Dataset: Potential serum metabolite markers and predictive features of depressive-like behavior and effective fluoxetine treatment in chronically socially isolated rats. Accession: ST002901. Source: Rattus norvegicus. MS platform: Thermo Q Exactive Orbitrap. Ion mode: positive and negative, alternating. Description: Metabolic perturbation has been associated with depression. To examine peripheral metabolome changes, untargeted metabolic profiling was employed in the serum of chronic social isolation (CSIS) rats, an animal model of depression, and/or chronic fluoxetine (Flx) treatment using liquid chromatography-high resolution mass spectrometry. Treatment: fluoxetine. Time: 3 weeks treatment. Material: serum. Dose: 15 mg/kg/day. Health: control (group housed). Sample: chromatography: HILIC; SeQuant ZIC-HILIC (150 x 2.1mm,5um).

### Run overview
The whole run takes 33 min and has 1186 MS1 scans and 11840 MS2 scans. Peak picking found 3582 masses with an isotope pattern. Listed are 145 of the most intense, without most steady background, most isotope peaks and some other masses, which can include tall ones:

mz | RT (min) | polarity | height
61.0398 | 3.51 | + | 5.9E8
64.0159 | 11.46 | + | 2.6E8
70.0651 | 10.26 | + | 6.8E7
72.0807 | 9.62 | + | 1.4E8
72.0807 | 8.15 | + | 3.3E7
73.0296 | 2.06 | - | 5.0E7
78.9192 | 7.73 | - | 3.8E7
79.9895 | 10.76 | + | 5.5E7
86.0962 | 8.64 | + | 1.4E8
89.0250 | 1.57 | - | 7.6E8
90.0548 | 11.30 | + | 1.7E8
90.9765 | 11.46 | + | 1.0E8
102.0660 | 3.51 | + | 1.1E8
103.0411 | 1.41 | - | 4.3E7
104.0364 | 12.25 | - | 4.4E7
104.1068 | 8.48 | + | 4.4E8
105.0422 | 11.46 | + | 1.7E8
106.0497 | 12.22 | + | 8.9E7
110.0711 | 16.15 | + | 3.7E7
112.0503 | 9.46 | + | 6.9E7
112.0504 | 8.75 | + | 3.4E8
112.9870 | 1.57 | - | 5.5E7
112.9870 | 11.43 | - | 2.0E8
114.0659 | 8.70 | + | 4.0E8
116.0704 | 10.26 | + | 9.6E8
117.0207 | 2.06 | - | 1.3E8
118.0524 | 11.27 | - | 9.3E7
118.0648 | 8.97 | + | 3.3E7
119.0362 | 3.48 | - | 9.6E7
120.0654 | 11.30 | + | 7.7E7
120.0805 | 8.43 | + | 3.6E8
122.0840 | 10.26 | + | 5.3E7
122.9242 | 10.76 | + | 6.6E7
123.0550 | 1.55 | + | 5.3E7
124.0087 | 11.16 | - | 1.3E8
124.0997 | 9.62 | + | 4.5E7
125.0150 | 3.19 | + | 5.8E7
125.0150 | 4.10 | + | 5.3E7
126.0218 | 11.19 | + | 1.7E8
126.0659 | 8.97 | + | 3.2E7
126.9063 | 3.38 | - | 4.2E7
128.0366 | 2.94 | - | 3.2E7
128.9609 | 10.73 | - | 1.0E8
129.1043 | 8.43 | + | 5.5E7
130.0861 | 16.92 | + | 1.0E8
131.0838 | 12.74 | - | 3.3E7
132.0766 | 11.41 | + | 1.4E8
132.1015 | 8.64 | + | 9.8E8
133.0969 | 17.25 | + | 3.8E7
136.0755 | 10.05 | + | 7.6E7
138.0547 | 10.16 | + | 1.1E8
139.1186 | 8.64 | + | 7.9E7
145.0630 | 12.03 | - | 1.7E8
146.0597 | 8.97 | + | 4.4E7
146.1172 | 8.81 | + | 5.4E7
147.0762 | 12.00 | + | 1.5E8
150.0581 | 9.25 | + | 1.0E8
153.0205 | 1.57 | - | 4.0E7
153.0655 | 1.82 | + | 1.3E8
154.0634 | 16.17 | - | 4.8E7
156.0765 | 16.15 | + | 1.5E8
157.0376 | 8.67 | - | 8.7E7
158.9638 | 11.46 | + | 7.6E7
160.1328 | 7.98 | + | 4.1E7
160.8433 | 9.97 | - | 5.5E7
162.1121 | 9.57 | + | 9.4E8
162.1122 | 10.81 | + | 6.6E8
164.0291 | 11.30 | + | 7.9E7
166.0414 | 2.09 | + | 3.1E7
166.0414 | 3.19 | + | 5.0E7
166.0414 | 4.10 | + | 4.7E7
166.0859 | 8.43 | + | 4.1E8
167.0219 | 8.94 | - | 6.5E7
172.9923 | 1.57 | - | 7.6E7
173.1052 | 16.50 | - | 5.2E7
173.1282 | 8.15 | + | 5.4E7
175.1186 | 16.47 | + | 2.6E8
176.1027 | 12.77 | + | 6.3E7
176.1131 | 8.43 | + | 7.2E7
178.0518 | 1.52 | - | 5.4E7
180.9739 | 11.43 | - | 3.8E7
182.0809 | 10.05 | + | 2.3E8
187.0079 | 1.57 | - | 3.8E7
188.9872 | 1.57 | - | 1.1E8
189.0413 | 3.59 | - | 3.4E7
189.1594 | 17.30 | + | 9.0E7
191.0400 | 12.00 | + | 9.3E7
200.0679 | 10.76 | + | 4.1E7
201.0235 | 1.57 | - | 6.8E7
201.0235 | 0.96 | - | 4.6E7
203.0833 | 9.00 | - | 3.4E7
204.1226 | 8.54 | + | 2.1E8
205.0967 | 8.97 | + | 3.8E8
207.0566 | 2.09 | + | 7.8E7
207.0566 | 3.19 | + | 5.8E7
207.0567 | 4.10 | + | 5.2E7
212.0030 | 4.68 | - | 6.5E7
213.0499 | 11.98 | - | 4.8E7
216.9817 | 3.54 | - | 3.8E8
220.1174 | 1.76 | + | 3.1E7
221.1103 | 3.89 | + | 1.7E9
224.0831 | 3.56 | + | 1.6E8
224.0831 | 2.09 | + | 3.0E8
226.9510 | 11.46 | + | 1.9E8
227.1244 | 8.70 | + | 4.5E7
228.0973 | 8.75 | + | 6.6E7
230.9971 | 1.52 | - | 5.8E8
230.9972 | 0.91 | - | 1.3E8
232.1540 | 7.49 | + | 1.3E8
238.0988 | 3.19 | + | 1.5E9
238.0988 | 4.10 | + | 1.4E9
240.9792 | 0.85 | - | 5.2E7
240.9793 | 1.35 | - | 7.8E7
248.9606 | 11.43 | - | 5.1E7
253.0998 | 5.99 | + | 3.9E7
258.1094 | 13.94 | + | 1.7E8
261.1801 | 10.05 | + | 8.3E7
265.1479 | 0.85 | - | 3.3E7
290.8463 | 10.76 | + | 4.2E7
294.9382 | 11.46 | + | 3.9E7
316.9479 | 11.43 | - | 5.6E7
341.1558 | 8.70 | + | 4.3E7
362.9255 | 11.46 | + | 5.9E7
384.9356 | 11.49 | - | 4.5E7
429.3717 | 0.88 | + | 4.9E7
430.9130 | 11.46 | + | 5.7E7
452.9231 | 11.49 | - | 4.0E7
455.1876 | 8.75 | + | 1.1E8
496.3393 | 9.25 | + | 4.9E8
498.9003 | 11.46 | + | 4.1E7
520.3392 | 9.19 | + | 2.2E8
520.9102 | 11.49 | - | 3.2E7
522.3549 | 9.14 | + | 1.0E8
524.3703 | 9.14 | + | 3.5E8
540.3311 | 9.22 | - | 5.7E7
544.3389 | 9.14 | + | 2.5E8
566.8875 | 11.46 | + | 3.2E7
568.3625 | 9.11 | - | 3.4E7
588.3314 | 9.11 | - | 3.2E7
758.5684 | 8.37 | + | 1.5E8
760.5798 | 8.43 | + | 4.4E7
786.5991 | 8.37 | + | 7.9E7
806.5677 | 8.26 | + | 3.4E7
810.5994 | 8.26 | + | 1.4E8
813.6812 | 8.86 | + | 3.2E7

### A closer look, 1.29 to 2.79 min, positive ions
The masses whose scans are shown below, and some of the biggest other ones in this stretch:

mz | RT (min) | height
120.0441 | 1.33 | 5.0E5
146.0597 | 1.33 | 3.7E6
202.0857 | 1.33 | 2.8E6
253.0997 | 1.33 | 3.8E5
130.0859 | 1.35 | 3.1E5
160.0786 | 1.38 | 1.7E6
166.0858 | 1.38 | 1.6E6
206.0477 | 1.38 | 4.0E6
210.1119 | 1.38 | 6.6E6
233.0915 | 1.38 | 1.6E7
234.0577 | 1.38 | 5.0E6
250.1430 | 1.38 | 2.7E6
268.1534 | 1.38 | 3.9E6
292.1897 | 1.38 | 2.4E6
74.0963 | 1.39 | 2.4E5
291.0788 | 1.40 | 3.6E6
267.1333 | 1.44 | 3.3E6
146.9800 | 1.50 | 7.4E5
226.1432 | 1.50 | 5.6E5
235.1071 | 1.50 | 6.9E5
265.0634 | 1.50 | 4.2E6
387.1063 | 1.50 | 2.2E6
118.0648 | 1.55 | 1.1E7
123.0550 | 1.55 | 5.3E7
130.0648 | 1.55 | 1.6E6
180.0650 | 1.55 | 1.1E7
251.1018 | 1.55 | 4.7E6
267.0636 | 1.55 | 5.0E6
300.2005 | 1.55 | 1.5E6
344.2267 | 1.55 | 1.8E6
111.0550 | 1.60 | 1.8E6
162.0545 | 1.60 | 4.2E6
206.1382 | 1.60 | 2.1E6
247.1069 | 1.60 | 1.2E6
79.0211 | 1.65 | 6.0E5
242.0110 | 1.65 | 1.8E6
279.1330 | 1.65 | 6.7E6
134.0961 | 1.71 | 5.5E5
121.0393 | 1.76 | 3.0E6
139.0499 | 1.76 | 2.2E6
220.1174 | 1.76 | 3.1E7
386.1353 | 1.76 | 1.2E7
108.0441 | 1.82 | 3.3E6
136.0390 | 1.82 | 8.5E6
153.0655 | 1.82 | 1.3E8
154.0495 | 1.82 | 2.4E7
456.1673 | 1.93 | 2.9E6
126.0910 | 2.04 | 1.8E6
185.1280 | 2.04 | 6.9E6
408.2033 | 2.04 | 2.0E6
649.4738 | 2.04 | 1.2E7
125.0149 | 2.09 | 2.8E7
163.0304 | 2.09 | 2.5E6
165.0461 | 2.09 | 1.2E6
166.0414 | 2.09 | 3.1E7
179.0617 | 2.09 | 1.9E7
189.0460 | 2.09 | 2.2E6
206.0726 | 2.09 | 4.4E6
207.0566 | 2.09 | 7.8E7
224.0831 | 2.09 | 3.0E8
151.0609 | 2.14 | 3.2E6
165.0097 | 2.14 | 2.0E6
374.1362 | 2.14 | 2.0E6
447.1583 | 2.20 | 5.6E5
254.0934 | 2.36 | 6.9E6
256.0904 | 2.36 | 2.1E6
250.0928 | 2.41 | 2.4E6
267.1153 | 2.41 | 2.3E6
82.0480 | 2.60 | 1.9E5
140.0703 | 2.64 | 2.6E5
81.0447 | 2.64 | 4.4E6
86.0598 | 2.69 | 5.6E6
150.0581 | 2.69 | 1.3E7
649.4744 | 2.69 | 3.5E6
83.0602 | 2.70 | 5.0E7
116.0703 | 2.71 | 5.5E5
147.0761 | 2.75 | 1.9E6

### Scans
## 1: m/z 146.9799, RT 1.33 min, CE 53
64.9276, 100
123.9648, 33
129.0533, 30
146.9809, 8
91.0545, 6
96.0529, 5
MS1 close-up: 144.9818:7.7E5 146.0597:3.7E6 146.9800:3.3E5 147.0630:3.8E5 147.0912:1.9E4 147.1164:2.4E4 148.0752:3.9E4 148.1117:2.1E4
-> Reads as inorganic or metal-containing ion. The spectrum may be mixed.

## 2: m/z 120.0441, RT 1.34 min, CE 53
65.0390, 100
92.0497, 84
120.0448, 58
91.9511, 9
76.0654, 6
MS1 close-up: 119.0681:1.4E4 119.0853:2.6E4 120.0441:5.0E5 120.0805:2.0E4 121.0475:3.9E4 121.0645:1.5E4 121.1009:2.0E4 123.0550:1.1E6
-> The ion is C7H6NO+.
Fragment ions:
  m/z 120.0448 C7H6NO+ precursor
  m/z 92.0497 C6H6N+ (CO lost)
  m/z 65.0390 C5H5+ (C2HNO lost)
Candidates, with the chance of each:
  2-Aminobenzoic acid, Nc1ccccc1C(=O)O as [M+H-H2O]+: 23%
  4-Hydroxybenzonitrile, N#Cc1ccc(O)cc1 as [M+H]+: 4%
  none of these: 73%

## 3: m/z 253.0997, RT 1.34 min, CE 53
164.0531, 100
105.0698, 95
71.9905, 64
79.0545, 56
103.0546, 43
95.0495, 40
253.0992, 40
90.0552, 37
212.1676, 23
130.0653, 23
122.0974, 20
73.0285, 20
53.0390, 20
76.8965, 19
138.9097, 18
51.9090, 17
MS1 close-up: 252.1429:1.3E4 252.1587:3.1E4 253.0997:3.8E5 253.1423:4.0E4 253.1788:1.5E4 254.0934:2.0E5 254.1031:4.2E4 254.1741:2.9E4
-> Best ion formula, uncertain: C12H17N2O2S+.
Fragment ions:
  m/z 253.0992 C12H17N2O2S+ precursor
  m/z 164.0531 C9H10NS+ (C3H7NO2 lost)
  m/z 130.0653 C9H8N+
  m/z 122.0974 C8H12N+
  m/z 105.0698 C8H9+
  m/z 103.0546 C8H7+
  m/z 95.0495 C6H7O+
  m/z 90.0552 C3H8NO2+
  m/z 79.0545 C6H7+
  m/z 73.0285 C3H5O2+
  m/z 71.9905 C2H2NS+
  m/z 53.0390 C4H5+

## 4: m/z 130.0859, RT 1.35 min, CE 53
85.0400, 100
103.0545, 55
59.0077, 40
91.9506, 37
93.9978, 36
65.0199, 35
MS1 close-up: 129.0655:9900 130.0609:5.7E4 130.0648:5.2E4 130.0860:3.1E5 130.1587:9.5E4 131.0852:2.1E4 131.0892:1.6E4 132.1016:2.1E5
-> The ion is C6H12NO2+. Much of the strong signal is not assigned to this ion.

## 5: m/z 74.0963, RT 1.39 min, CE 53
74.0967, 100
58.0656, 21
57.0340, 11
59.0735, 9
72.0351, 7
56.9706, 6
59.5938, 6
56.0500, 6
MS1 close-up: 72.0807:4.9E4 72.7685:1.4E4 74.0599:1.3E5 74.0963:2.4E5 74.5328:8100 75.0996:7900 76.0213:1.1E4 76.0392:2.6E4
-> The ion is C4H12N+. This scan alone may not settle the call.

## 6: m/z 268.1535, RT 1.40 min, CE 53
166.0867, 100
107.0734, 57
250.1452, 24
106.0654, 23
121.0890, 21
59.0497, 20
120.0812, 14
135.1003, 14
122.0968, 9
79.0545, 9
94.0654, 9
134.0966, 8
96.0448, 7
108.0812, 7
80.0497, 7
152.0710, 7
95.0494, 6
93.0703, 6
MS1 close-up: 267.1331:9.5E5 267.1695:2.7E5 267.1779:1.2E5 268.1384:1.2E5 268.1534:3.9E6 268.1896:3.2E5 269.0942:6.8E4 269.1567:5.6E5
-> Best ion formula, uncertain: C14H22NO4+. This ion alone may not settle the call.
Fragment ions:
  m/z 250.1452 C14H20NO3+ (H2O lost)
  m/z 166.0867 C9H12NO2+
  m/z 152.0710 C8H10NO2+
  m/z 134.0966 C9H12N+
  m/z 122.0968 C8H12N+
  m/z 121.0890 C8H11N+•
  m/z 120.0812 C8H10N+
  m/z 108.0812 C7H10N+
  m/z 107.0734 C7H9N+•
  m/z 106.0654 C7H8N+
  m/z 96.0448 C5H6NO+
  m/z 95.0494 C6H7O+
  m/z 94.0654 C6H8N+
  m/z 93.0703 C7H9+
  m/z 80.0497 C5H6N+
  m/z 79.0545 C6H7+
  m/z 59.0497 C3H7O+

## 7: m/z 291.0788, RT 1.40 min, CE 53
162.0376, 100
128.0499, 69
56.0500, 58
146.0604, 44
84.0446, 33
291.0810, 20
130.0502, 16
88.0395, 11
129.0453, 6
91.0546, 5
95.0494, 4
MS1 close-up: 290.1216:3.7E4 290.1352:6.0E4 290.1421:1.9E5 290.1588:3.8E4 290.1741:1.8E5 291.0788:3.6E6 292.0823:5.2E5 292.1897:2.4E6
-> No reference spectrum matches. Ranked ion formulas (unconfirmed): C14H15N2O3S+ 0.88. The first would be C14H14N2O3S as [M+H]+. Under C14H15N2O3S+: assigned ions: 162.0376 C9H8NS+, 146.0604 C9H8NO+, 130.0502 C5H8NO3+, 129.0453 C8H5N2+, 128.0499 C9H6N+, 95.0494 C6H7O+, 91.0546 C7H7+, 88.0395 C3H6NO2+, 84.0446 C4H6NO+, 56.0500 C3H6N+. Losses from the precursor: C5H7NO3 to 162.0376.

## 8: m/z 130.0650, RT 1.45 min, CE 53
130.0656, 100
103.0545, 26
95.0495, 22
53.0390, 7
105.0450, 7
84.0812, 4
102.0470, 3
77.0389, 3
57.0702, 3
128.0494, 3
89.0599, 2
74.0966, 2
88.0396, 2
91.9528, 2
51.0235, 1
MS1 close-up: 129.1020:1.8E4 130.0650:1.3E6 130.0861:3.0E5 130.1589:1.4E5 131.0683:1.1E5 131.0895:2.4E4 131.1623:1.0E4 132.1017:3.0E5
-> The ion is C9H8N+.
Fragment ions:
  m/z 130.0656 C9H8N+ precursor
  m/z 103.0545 C8H7+ (HCN lost)
  m/z 102.0470 C8H6+•
  m/z 77.0389 C6H5+ (C3H3N lost)
  m/z 53.0390 C4H5+ (C5H3N lost)
  m/z 51.0235 C4H3+ (C5H5N lost)

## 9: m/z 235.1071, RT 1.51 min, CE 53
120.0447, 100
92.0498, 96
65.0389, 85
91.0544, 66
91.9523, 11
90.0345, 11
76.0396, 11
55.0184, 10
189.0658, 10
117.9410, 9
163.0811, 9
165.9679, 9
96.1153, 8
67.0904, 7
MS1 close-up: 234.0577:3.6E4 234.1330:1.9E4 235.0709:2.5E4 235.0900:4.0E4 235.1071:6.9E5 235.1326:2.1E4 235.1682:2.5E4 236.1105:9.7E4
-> Best ion formula, uncertain: C12H15N2O3+.
Fragment ions:
  m/z 189.0658 C10H9N2O2+ (C2H6O lost)
  m/z 120.0447 C7H6NO+
  m/z 92.0498 C6H6N+
  m/z 91.0544 C7H7+
  m/z 90.0345 C6H4N+
  m/z 76.0396 C2H6NO2+
  m/z 65.0389 C5H5+
  m/z 55.0184 C3H3O+

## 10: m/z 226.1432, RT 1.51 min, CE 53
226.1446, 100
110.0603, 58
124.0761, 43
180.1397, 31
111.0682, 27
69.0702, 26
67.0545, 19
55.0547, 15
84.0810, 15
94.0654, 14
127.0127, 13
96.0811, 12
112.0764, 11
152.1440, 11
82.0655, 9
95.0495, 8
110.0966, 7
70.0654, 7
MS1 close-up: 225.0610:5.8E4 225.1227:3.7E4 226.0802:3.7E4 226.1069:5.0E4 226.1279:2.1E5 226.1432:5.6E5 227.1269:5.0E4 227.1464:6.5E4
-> C12H20NO3+; most likely C12H19NO3 as [M+H]+. No structure assigned. Likely class: Carboxylic acids and derivatives.
Fragment ions:
  m/z 226.1446 C12H20NO3+ precursor
  m/z 180.1397 C11H18NO+ (CH2O2 lost)
  m/z 152.1440 C10H18N+ (C2H2O3 lost)
  m/z 124.0761 C7H10NO+
  m/z 112.0764 C6H10NO+
  m/z 110.0966 C7H12N+
  m/z 110.0603 C6H8NO+
  m/z 96.0811 C6H10N+
  m/z 95.0495 C6H7O+
  m/z 94.0654 C6H8N+
  m/z 84.0810 C5H10N+
  m/z 82.0655 C5H8N+
  m/z 70.0654 C4H8N+
  m/z 69.0702 C5H9+
  m/z 67.0545 C5H7+
  m/z 55.0547 C4H7+
Candidates for C12H19NO3 [M+H]+, with the chance of each:
  C=CC12CCC(=O)N1C(C(C)(C)C)OC2O: 10%
  none of these: 90%

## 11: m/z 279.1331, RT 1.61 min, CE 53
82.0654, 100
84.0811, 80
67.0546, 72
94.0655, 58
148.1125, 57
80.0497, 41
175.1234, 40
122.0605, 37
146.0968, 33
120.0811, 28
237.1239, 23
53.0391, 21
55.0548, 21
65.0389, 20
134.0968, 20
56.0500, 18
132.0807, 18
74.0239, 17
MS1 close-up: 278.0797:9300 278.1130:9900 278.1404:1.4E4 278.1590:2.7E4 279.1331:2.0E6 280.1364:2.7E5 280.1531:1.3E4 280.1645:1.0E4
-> The ion is C14H19N2O4+. This ion alone may not settle the call.
Fragment ions:
  m/z 237.1239 C12H17N2O3+ (C2H2O lost)
  m/z 175.1234 C11H15N2+
  m/z 148.1125 C10H14N+
  m/z 146.0968 C10H12N+
  m/z 134.0968 C9H12N+
  m/z 132.0807 C9H10N+
  m/z 122.0605 C7H8NO+
  m/z 120.0811 C8H10N+
  m/z 94.0655 C6H8N+
  m/z 84.0811 C5H10N+
  m/z 82.0654 C5H8N+
  m/z 80.0497 C5H6N+
  m/z 74.0239 C2H4NO2+
  m/z 67.0546 C5H7+
  m/z 65.0389 C5H5+
  m/z 56.0500 C3H6N+
  m/z 55.0548 C4H7+
  m/z 53.0391 C4H5+

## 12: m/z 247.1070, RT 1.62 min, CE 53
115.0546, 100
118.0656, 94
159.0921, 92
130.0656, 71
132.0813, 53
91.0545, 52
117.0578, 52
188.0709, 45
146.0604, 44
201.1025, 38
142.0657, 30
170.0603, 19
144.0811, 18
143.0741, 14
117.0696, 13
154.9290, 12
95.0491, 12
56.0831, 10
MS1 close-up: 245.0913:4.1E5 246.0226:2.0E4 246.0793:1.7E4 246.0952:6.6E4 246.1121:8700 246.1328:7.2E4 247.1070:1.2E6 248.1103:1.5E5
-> Putatively N-Acetyltryptophan (C13H14N2O3, [M+H]+): CC(=O)NC(Cc1c[nH]c2ccccc12)C(=O)O. Class: Organic acids and derivatives > Carboxylic acids and derivatives.
Fragment ions:
  m/z 188.0709 C11H10NO2+ (*C(Cc1c[nH]c2ccccc12)C(=O)O)
  m/z 170.0603 C11H8NO+ (C2H7NO2 lost)
  m/z 159.0921 C10H11N2+ tryptophan immonium
  m/z 146.0604 C9H8NO+
  m/z 144.0811 C10H10N+
  m/z 143.0741 C10H9N+•
  m/z 142.0657 C10H8N+
  m/z 132.0813 C9H10N+ (*Cc1c[nH]c2ccccc12)
  m/z 130.0656 C9H8N+ indolylmethyl (quinolinium)
  m/z 118.0656 C8H8N+ (*c1c[nH]c2ccccc12)
  m/z 117.0578 C8H7N+•
  m/z 115.0546 C9H7+
  m/z 91.0545 C7H7+

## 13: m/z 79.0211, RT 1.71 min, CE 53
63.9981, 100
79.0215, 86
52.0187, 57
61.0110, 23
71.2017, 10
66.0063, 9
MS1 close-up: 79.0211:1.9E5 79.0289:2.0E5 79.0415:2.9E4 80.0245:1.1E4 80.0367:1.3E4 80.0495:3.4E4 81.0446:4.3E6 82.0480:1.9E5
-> Tentatively Dimethyl sulfoxide, C[S+](C)[O-] (C2H6OS, [M+H]+). The spectrum may be mixed.
Fragment ions:
  m/z 79.0215 C2H7OS+ precursor
  m/z 61.0110 C2H5S+ (H2O lost)
Candidates for C2H6OS [M+H]+, with the chance of each:
  Dimethyl sulfoxide, C[S+](C)[O-]: 67%
  2-Mercaptoethanol, OCCS: 12%
  CC[SH]=O: 3%
  none of these: 18%

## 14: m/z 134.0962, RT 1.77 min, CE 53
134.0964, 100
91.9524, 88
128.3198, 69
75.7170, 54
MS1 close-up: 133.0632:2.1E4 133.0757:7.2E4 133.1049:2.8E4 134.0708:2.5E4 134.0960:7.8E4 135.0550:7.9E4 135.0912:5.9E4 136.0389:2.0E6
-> Elutes with scan 11, whose fragments include this mass, so it may be a piece formed before the scan. Without that clue: The ion is C9H12N+. Possibly formed in the source. Much of the strong signal is not assigned to this ion.

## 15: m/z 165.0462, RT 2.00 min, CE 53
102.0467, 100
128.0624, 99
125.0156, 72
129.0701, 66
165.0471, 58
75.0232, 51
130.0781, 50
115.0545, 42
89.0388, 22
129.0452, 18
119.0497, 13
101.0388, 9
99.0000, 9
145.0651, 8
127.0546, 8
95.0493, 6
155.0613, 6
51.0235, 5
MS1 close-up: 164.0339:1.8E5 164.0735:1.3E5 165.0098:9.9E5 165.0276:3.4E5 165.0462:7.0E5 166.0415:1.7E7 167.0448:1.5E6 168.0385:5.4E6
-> The ion is C10H10Cl+.
Fragment ions:
  m/z 165.0471 C10H10Cl+ precursor
  m/z 130.0781 C10H10+•
  m/z 129.0701 C10H9+ (HCl lost)
  m/z 125.0156 C7H6Cl+ (C3H4 lost)
  m/z 115.0545 C9H7+ (CH3Cl lost)
  m/z 102.0467 C8H6+•
  m/z 101.0388 C8H5+ (C2H5Cl lost)
  m/z 99.0000 C5H4Cl+ (C5H6 lost)
  m/z 89.0388 C7H5+ (C3H5Cl lost)
  m/z 51.0235 C4H3+
Candidates for C10H11ClO [M+H-H2O]+, with the chance of each:
  1-(4-chlorophenyl)cyclobutan-1-ol, OC1(c2ccc(Cl)cc2)CCC1: 15%
  1-(2-chlorophenyl)cyclobutan-1-ol, OC1(c2ccccc2Cl)CCC1: 5%
  none of these: 80%

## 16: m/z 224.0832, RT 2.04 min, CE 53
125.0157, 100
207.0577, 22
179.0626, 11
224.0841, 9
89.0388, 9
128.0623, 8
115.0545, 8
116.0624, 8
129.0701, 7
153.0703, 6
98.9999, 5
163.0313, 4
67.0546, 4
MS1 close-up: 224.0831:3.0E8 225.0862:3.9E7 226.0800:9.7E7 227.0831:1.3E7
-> Level 3: C12H14ClNO | [M+H]+ | Norketamine or isomer | NC1(c2ccccc2Cl)CCCCC1=O. Class: Benzenoids / Benzene and substituted derivatives.
Fragment ions:
  m/z 224.0841 C12H15ClNO+ precursor
  m/z 207.0577 C12H12ClO+ (NH3 lost)
  m/z 179.0626 C11H12Cl+ (CH3NO lost)
  m/z 163.0313 C10H8Cl+ (C2H7NO lost)
  m/z 129.0701 C10H9+ (C2H6ClNO lost)
  m/z 125.0157 C7H6Cl+ (C5H9NO lost)
  m/z 115.0545 C9H7+
  m/z 67.0546 C5H7+

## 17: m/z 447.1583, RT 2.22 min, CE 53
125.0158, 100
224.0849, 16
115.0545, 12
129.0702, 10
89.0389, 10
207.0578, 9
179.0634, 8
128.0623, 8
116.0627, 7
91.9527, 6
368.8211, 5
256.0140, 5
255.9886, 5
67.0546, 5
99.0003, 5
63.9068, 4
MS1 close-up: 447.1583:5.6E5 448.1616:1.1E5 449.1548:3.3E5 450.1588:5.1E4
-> The ion is C24H29Cl2N2O2+.
Fragment ions:
  m/z 224.0849 C12H15ClNO+
  m/z 207.0578 C12H12ClO+
  m/z 179.0634 C11H12Cl+
  m/z 129.0702 C10H9+
  m/z 125.0158 C7H6Cl+
  m/z 115.0545 C9H7+
  m/z 99.0003 C5H4Cl+
  m/z 89.0389 C7H5+
  m/z 67.0546 C5H7+

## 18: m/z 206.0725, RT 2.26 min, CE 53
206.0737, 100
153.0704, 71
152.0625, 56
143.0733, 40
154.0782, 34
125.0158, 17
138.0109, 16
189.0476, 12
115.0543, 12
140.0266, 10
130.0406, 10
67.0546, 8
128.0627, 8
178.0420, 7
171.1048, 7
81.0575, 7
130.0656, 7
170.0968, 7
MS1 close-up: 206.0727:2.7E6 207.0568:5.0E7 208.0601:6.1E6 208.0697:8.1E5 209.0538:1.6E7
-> This mass peaks at the same time as that of scan 16, and together they fit one molecule, C12H14ClNO, as [M+H]+ there and [M+H-H2O]+ here. That would make the ion C12H13ClN+.
Fragment ions:
  m/z 206.0737 C12H13ClN+ precursor
  m/z 189.0476 C12H10Cl+ (NH3 lost)
  m/z 178.0420 C10H9ClN+ (C2H4 lost)
  m/z 170.0968 C12H12N+ (HCl lost)
  m/z 154.0782 C12H10+•
  m/z 143.0733 C10H9N+•
  m/z 140.0266 C7H7ClN+ (C5H6 lost)
  m/z 138.0109 C7H5ClN+ (C5H8 lost)
  m/z 130.0656 C9H8N+ (C3H5Cl lost)
  m/z 128.0627 C10H8+•
  m/z 125.0158 C7H6Cl+ (C5H7N lost)
  m/z 115.0543 C9H7+ (C3H6ClN lost)
  m/z 67.0546 C5H7+

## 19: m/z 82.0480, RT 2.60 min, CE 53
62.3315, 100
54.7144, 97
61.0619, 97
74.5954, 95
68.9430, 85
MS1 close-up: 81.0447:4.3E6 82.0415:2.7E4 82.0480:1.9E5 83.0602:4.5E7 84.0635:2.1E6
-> The ion is C4H5N2+. What was isolated is the M+1 isotope of that ion.

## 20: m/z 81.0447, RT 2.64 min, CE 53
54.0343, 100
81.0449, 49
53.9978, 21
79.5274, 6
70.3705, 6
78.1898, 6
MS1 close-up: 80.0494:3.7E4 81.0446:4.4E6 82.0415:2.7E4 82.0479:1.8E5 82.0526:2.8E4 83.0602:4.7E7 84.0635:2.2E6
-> C4H5N2+; most likely C4H4N2 as [M+H]+. No structure assigned.
Fragment ions:
  m/z 81.0449 C4H5N2+ precursor
  m/z 54.0343 C3H4N+ (HCN lost)
Candidates for C4H4N2 [M+H]+, with the chance of each:
  Pyrimidine, c1cncnc1: 29%
  Pyridazine, c1ccnnc1: 7%
  Pyrazine, c1cnccn1: 7%
  none of these: 57%

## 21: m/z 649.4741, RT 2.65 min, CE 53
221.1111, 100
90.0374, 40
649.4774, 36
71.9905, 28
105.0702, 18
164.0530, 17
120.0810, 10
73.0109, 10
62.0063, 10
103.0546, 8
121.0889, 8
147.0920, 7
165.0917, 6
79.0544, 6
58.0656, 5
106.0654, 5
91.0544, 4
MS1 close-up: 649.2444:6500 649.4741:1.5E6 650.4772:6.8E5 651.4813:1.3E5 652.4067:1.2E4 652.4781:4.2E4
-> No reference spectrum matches. No confident formula.

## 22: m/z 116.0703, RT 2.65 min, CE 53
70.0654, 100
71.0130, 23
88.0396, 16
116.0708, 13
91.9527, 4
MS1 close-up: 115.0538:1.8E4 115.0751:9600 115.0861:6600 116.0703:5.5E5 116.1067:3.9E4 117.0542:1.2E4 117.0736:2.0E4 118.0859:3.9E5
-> C5H10NO2+; most likely C5H9NO2 as [M+H]+. No structure assigned. Likely class: Carboxylic acids and derivatives.
Fragment ions:
  m/z 116.0708 C5H10NO2+ precursor
  m/z 88.0396 C3H6NO2+ (C2H4 lost)
  m/z 71.0130 C3H3O2+ (C2H7N lost)
  m/z 70.0654 C4H8N+ (CH2O2 lost)
Candidates for C5H9NO2 [M+H]+, with the chance of each:
  Proline, O=C(O)C1CCCN1: 41%
  none of these: 59%

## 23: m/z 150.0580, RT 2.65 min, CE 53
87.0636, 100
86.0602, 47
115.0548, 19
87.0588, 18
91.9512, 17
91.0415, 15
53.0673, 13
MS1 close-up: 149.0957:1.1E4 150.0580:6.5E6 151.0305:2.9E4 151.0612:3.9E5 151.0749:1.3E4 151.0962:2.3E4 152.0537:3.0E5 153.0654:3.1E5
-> C5H12NO2S+; most likely C5H11NO2S as [M+H]+. No structure assigned. Much of the strong signal is not assigned to this ion.

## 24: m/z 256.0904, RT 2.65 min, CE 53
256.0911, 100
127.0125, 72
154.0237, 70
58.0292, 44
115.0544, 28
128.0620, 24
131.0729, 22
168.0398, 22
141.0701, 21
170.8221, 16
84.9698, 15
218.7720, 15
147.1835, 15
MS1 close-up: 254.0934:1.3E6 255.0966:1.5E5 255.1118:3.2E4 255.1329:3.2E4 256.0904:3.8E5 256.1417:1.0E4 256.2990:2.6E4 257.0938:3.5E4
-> Best ion formula, uncertain: C13H17ClNO2+. What was isolated is the M+2 isotope of that ion.

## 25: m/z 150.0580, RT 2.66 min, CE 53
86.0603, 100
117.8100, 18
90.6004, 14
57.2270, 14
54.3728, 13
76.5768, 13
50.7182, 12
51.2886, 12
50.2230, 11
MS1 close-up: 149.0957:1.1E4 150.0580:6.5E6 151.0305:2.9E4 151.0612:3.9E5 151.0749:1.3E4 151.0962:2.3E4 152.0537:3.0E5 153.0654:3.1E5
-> The ion is C5H12NO2S+. This scan alone may not settle the call. Much of the strong signal is not assigned to this ion.

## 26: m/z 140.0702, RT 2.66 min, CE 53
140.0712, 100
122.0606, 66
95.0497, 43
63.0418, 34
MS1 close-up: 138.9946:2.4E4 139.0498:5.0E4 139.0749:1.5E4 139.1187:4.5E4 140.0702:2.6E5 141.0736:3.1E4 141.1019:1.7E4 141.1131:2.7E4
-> The ion is C7H10NO2+.
Fragment ions:
  m/z 140.0712 C7H10NO2+ precursor
  m/z 122.0606 C7H8NO+ (H2O lost)
  m/z 95.0497 C6H7O+ (CH3NO lost)
Candidates for C7H9NO2 [M+H]+, with the chance of each:
  2-oxo-3-azabicyclo[4.1.0]heptane-4-carbaldehyde, O=CC1CC2CC2C(=O)N1: 9%
  deferiprone, Cc1c(O)c(=O)ccn1C: 5%
  2-oxa-4-azatricyclo[3.3.0.03,7]octane-1-carbaldehyde, O=CC12CC3CC1NC3O2: 4%
  none of these: 82%

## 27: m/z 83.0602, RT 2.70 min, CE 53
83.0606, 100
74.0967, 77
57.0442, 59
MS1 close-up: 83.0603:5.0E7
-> The ion is C4H7N2+. This scan alone may not settle the call.

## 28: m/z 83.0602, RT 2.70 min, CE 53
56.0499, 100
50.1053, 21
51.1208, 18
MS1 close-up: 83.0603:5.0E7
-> C4H7N2+; most likely C4H6N2 as [M+H]+. No structure assigned. This scan alone may not settle the call.
Fragment ions:
  m/z 56.0499 C3H6N+ (HCN lost)
Candidates for C4H6N2 [M+H]+, with the chance of each:
  Fomepizole, Cc1cn[nH]c1: 34%
  4-methylimidazole, Cc1cnc[nH]1: 6%
  none of these: 60%

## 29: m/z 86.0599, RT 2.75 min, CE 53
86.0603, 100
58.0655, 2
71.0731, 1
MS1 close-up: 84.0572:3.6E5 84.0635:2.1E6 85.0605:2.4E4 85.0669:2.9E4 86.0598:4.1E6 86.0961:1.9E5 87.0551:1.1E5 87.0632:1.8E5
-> Comes out with scan 23, whose fragments include this mass, so it may be a piece formed before the scan. Going by this scan only: The ion is C4H8NO+. Possibly formed in the source.
Fragment ions:
  m/z 86.0603 C4H8NO+ precursor
  m/z 58.0655 C3H8N+ (CO lost)

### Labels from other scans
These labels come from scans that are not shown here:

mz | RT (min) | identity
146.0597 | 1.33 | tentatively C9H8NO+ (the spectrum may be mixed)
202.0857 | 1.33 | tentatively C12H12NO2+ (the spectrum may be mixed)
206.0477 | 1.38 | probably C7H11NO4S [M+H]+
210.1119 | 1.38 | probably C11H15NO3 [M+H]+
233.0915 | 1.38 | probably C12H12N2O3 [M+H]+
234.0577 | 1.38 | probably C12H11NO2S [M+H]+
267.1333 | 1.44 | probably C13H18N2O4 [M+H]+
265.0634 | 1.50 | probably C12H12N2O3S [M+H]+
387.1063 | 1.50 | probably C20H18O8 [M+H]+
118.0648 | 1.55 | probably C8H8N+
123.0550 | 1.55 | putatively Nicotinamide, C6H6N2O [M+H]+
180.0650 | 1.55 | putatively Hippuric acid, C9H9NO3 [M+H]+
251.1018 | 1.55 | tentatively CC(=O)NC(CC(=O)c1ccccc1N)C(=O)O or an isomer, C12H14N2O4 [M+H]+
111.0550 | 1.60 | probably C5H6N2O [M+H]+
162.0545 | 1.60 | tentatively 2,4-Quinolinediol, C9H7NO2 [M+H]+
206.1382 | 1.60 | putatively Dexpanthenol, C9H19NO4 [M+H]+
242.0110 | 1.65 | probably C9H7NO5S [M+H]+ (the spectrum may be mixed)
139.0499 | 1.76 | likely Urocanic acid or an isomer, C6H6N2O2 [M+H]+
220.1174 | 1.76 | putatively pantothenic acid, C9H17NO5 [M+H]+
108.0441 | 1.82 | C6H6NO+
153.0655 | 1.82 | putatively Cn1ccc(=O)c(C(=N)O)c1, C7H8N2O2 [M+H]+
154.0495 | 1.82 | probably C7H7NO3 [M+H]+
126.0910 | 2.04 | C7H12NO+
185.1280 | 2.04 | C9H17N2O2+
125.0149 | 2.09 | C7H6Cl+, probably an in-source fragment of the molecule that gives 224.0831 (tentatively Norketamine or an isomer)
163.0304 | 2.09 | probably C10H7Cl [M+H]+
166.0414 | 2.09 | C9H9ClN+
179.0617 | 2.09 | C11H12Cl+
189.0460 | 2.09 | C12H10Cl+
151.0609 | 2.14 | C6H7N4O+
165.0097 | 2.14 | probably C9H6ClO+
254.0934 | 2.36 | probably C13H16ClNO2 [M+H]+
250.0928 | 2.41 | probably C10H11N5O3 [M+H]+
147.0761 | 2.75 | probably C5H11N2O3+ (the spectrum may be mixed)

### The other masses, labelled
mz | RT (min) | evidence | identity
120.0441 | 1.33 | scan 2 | C7H6NO+
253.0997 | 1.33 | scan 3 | tentatively C12H17N2O2S+
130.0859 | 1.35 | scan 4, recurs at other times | probably C6H12NO2+ (the spectrum may be mixed) (perhaps background, or a peak's tail)
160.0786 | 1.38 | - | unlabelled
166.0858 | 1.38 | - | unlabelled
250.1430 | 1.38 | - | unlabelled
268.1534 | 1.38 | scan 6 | tentatively C14H22NO4+
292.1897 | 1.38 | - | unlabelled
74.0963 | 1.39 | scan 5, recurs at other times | probably C4H12N+ (perhaps background, or a peak's tail)
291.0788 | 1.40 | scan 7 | unlabelled
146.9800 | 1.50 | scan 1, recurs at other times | probably an inorganic or metal-containing ion (perhaps background, or a peak's tail)
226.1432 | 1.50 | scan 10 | probably C12H19NO3 [M+H]+
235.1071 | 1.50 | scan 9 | tentatively C12H15N2O3+
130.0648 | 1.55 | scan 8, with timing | C9H8N+, probably an in-source fragment of the molecule that gives 247.1069 (putatively N-Acetyltryptophan)
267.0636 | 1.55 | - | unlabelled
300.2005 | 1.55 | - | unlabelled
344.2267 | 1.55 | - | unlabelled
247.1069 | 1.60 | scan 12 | putatively N-Acetyltryptophan, C13H14N2O3 [M+H]+
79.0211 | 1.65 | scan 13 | tentatively Dimethyl sulfoxide, C2H6OS [M+H]+ (the spectrum may be mixed), usually a lab contaminant
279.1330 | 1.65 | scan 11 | probably C14H19N2O4+
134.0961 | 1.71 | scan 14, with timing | C9H12N+, probably an in-source fragment of the molecule that gives 279.1330 (C14H19N2O4+)
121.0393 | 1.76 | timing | probably [M+H-H2O]+ of the molecule that gives 139.0499 (likely Urocanic acid or an isomer)
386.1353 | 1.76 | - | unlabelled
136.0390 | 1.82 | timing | probably [M+H-H2O]+ of the molecule that gives 154.0495 (C7H7NO3)
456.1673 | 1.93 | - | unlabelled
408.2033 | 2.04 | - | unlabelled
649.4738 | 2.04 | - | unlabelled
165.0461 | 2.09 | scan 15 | C10H10Cl+
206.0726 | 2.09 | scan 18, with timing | probably [M+H-H2O]+ of the molecule that gives 224.0831 (tentatively Norketamine or an isomer)
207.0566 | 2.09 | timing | probably [M+H-NH3]+ of the molecule that gives 224.0831 (tentatively Norketamine or an isomer)
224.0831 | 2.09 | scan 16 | tentatively Norketamine or an isomer, C12H14ClNO [M+H]+
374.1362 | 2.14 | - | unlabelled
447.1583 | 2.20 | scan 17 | C24H29Cl2N2O2+
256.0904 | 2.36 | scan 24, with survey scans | probably an isotope peak of 254.0934
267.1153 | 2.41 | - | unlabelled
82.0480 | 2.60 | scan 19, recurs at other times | perhaps an isotope peak of C4H5N2+ (perhaps background, or a peak's tail)
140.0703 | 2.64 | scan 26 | C7H10NO2+
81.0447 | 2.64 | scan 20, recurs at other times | probably C4H4N2 [M+H]+ (perhaps background, or a peak's tail)
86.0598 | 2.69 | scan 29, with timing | C4H8NO+, probably an in-source fragment of the molecule that gives 150.0581 (C5H11NO2S)
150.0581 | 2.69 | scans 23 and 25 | probably C5H11NO2S [M+H]+ (the spectrum may be mixed)
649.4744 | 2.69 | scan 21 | unlabelled
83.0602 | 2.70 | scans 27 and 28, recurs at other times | probably C4H6N2 [M+H]+ (perhaps background, or a peak's tail)
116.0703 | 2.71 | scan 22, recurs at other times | probably C5H9NO2 [M+H]+ (perhaps background, or a peak's tail)

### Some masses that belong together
- At 1.60 min, 2 masses probably come from one molecule, putatively N-Acetyltryptophan (C13H14N2O3): 247.1069 [M+H]+ and 130.0648 fragment.
- At 1.76 min, 2 masses probably come from one molecule, likely Urocanic acid or an isomer (C6H6N2O2): 139.0499 [M+H]+ and 121.0393 [M+H-H2O]+.
- At 1.82 min, 2 masses probably come from one molecule, C7H7NO3: 154.0495 [M+H]+ and 136.0390 [M+H-H2O]+.
- At 2.09 min, 4 masses probably come from one molecule, tentatively Norketamine or an isomer (C12H14ClNO): 224.0831 [M+H]+, 206.0726 [M+H-H2O]+, 207.0566 [M+H-NH3]+ and 125.0149 fragment.
- At 2.69 min, 2 masses probably come from one molecule, C5H11NO2S: 150.0581 [M+H]+ and 86.0598 fragment.